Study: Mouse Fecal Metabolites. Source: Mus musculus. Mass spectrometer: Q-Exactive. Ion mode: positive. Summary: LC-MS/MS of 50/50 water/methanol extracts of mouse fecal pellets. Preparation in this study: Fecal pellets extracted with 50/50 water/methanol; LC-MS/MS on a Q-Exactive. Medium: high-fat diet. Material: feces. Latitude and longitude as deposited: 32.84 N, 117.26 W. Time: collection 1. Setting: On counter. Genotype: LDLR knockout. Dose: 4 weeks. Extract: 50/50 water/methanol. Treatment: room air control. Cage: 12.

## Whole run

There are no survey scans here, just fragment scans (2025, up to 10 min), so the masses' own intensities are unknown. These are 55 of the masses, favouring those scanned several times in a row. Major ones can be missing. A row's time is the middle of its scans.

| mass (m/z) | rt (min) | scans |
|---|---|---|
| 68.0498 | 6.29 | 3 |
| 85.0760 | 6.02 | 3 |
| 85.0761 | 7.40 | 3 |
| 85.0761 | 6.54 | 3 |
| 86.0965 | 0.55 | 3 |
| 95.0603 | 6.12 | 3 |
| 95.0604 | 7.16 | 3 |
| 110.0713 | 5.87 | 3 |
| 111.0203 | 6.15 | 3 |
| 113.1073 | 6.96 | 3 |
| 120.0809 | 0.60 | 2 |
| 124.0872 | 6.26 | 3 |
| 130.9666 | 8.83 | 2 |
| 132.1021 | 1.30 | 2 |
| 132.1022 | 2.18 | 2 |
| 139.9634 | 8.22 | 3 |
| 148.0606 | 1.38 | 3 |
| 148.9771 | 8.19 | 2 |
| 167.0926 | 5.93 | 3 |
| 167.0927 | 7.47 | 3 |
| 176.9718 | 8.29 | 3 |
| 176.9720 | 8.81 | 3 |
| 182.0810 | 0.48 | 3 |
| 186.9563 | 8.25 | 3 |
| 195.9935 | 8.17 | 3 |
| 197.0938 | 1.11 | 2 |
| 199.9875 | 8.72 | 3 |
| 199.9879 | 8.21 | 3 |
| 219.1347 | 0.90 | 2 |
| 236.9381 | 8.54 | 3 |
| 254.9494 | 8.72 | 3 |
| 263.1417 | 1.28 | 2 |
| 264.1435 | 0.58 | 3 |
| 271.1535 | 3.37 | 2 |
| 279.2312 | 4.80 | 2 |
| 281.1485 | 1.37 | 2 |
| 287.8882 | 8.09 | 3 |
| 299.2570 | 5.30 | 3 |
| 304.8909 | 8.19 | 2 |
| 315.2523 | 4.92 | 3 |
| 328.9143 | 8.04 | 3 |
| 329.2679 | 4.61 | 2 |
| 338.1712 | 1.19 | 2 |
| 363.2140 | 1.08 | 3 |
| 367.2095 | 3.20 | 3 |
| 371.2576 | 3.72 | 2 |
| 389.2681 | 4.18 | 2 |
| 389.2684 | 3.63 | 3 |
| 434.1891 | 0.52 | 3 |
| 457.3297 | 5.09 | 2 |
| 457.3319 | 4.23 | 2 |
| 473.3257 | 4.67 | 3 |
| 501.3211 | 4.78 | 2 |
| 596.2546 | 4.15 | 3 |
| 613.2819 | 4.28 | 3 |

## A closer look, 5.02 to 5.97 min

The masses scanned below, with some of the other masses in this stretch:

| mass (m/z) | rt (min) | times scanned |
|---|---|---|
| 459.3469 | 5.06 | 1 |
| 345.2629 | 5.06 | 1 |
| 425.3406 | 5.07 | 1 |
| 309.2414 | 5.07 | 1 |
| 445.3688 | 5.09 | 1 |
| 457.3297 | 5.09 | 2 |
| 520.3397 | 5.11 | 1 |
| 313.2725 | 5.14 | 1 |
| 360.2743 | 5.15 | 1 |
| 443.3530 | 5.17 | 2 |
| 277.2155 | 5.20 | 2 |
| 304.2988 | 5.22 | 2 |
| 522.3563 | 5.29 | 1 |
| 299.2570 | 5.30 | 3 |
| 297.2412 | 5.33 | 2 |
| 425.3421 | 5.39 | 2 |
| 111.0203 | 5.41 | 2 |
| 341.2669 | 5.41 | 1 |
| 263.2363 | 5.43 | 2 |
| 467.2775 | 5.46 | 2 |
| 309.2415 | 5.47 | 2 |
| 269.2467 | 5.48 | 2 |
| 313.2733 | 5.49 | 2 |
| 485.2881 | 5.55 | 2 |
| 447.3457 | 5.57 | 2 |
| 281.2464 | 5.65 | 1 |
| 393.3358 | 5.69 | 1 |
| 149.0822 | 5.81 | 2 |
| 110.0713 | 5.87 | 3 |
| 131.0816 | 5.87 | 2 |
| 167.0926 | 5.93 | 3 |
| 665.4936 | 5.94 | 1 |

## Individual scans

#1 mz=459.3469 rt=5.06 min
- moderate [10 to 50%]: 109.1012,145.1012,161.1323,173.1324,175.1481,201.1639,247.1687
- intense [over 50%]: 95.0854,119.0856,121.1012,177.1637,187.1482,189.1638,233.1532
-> C29H47O4+; most likely C29H46O4 as [M+H]+. No structure assigned. Class: Prenol lipids.
Annotated peaks:
- 95.0854 = C7H11+
- 109.1012 = C8H13+
- 119.0856 = C9H11+
- 121.1012 = C9H13+
- 145.1012 = C11H13+
- 161.1323 = C12H17+
- 173.1324 = C13H17+
- 175.1481 = C13H19+
- 177.1637 = C13H21+
- 187.1482 = C14H19+
- 189.1638 = C14H21+
- 201.1639 = C15H21+
- 233.1532 = C15H21O2+
- 247.1687 = C16H23O2+

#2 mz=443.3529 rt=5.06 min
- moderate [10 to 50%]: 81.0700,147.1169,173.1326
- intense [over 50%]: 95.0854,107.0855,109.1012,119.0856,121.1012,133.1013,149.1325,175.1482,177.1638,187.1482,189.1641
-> Level 3: related to the [M+H]+ ion of Soyaspongenol C, CC1(C)C=CC2(C)CCC3(C)C(=CCC4C5(C)CCC(O)C(C)(CO)C5CCC43C)C2C1, with +O -CH2 (+1.9793 Da). Likely C29H46O3, observed as [M+H]+. The link is tentative.
Annotated peaks:
- 81.0700 = C6H9+
- 95.0854 = C7H11+
- 107.0855 = C8H11+
- 109.1012 = C8H13+
- 119.0856 = C9H11+
- 121.1012 = C9H13+
- 133.1013 = C10H13+
- 147.1169 = C11H15+
- 149.1325 = C11H17+
- 173.1326 = C13H17+
- 175.1482 = C13H19+
- 177.1638 = C13H21+
- 187.1482 = C14H19+
- 189.1641 = C14H21+

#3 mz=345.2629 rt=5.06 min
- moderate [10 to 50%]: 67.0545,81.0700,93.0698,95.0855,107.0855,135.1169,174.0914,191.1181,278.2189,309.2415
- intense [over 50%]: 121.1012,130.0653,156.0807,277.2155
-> A weak lead: FA 18:1;O3 methyl ester, C19H36O5, [M+H]+.
Annotated peaks:
- 67.0545 = C5H7+
- 81.0700 = C6H9+
- 93.0698 = C7H9+
- 95.0855 = C7H11+
- 107.0855 = C8H11+
- 121.1012 = C9H13+
- 135.1169 = C10H15+
- 277.2155 = C18H29O2+
- 309.2415 = C19H33O3+ loss of 2 H2O

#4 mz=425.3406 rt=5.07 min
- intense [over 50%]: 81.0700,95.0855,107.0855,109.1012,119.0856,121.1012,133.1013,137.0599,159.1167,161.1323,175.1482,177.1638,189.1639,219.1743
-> Composition C29H45O2+; not identified further.
Annotated peaks:
- 81.0700 = C6H9+
- 95.0855 = C7H11+
- 107.0855 = C8H11+
- 109.1012 = C8H13+
- 119.0856 = C9H11+
- 121.1012 = C9H13+
- 133.1013 = C10H13+
- 137.0599 = C8H9O2+
- 159.1167 = C12H15+
- 161.1323 = C12H17+
- 175.1482 = C13H19+
- 177.1638 = C13H21+
- 189.1639 = C14H21+
- 219.1743 = C15H23O+

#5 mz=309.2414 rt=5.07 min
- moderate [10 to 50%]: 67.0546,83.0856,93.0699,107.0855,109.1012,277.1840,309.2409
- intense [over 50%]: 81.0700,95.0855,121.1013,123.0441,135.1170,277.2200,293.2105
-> Appears at about the same time as scan 3, and together they fit one molecule, C19H36O5, as [M+H]+ there and [M+H-2H2O]+ here. So this ion is probably C19H33O3+.
Annotated peaks:
- 67.0546 = C5H7+
- 81.0700 = C6H9+
- 83.0856 = C6H11+
- 93.0699 = C7H9+
- 95.0855 = C7H11+
- 107.0855 = C8H11+
- 109.1012 = C8H13+
- 121.1013 = C9H13+
- 123.0441 = C7H7O2+
- 135.1170 = C10H15+
- 293.2105 = C18H29O3+ loss of CH4
- 309.2409 = precursor

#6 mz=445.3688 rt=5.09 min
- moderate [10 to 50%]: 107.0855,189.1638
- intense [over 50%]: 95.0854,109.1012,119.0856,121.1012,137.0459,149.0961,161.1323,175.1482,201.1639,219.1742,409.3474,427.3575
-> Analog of Allobetulin (CC1(C)CCC23CCC4(C)C(CCC5C6(C)CCC(O)C(C)(C)C6CCC54C)C2C1OC3); mass difference +1.9793, +O -CH2. That gives C29H48O3 ([M+H]+). Treat the relationship as a lead only.
Annotated peaks:
- 95.0854 = C7H11+
- 107.0855 = C8H11+
- 109.1012 = C8H13+
- 119.0856 = C9H11+
- 121.1012 = C9H13+
- 149.0961 = C10H13O+
- 161.1323 = C12H17+
- 175.1482 = C13H19+
- 189.1638 = C14H21+
- 201.1639 = C15H21+
- 219.1742 = C15H23O+
- 409.3474 = C29H45O+ loss of 2 H2O
- 427.3575 = C29H47O2+ loss of H2O

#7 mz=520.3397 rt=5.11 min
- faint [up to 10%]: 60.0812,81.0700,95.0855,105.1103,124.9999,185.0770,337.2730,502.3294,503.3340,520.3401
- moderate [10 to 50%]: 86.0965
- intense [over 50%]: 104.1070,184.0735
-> lysophosphatidylcholine; LPC 18:2; C26H50NO7P; [M+H]+.
Annotated peaks:
- 60.0812 = C3H10N+
- 86.0965 = C5H12N+
- 104.1070 = C5H14NO+
- 124.9999 = C2H6O4P+
- 184.0735 = C5H15NO4P+
- 520.3401 = precursor

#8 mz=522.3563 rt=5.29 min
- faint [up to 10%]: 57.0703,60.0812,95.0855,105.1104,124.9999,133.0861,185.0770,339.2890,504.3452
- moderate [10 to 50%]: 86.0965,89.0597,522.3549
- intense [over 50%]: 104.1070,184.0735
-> Fragments are those of a lysophosphatidylcholine. Mass fits LPC 18:1, C26H52NO7P, as [M+H]+.
Annotated peaks:
- 60.0812 = C3H10N+
- 86.0965 = C5H12N+
- 104.1070 = C5H14NO+
- 124.9999 = C2H6O4P+
- 184.0735 = C5H15NO4P+
- 339.2890 = C21H39O3+
- 504.3452 = C26H51NO6P+ loss of H2O
- 522.3549 = precursor

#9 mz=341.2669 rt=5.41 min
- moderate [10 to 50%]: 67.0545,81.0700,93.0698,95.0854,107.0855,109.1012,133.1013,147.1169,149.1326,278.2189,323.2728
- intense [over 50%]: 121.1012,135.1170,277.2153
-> C20H37O4+; most likely C20H36O4 as [M+H]+. No structure assigned. Class: Fatty Acyls.
Candidates for C20H36O4 [M+H]+, with the chance of each:
- dimethyl (E)-octadec-9-enedioate, COC(=O)CCCCCCCC=CCCCCCCCC(=O)OC: 0.43
- something else: 0.57
Annotated peaks:
- 67.0545 = C5H7+
- 81.0700 = C6H9+
- 93.0698 = C7H9+
- 95.0854 = C7H11+
- 107.0855 = C8H11+
- 109.1012 = C8H13+
- 121.1012 = C9H13+
- 133.1013 = C10H13+
- 135.1170 = C10H15+
- 147.1169 = C11H15+
- 149.1326 = C11H17+
- 277.2153 = C18H29O2+

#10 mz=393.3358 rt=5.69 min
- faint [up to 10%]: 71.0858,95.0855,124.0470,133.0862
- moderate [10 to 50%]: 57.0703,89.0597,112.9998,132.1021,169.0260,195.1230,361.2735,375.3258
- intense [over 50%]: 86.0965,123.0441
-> Losses from the precursor: H2O to 375.3258. Small ions: 95.0855 C7H11+, 89.0597 C4H9O2+, 86.0965 C5H12N+, 71.0858 C5H11+, 57.0703 C4H9+. No formula scored well. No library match.

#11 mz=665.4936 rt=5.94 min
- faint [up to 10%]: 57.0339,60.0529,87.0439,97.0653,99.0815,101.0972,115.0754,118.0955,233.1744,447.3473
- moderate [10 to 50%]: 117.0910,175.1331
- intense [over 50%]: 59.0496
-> Small ions: 87.0439 C4H7O2+, 59.0496 C3H7O+, 57.0339 C3H5O+. Ranked ion formulas (unconfirmed): C39H69O8+, score 0.29. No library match.

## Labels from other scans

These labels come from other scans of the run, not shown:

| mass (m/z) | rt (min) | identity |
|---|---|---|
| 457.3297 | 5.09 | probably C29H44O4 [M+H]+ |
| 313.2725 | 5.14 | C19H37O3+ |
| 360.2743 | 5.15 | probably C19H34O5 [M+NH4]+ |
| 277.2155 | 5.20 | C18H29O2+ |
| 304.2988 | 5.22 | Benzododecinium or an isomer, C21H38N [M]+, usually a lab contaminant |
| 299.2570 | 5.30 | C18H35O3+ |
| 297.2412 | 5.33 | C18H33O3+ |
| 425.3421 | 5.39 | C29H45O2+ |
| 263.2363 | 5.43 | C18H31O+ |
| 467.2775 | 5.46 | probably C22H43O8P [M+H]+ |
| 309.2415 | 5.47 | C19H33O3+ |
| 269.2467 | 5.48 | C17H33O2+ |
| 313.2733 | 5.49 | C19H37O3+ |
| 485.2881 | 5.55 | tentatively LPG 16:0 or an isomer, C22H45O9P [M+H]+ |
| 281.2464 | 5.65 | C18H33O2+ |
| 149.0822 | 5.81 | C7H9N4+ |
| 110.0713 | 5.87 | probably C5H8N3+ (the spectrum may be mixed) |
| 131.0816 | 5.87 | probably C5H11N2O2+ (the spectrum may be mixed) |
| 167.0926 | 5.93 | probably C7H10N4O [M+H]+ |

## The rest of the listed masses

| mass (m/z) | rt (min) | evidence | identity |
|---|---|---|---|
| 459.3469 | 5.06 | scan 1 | probably C29H46O4 [M+H]+ |
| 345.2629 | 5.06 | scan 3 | tentatively FA 18:1;O3 methyl ester, C19H36O5 [M+H]+ |
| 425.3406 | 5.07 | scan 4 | C29H45O2+ |
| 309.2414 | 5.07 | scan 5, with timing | probably [M+H-2H2O]+ of the molecule that gives 345.2629 (tentatively FA 18:1;O3 methyl ester) |
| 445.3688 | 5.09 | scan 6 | probably C29H48O3 [M+H]+ |
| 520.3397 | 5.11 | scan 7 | LPC 18:2, C26H50NO7P [M+H]+ |
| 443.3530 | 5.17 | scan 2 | probably C29H46O3 [M+H]+ |
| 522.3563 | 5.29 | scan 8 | LPC 18:1, C26H52NO7P [M+H]+ |
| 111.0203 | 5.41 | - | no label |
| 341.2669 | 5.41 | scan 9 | probably C20H36O4 [M+H]+ |
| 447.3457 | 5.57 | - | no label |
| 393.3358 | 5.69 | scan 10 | no label |
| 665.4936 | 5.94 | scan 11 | no label |

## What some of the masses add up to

- At 5.06 min, 2 masses probably come from one molecule, tentatively FA 18:1;O3 methyl ester (C19H36O5): 345.2629 [M+H]+ and 309.2414 [M+H-2H2O]+.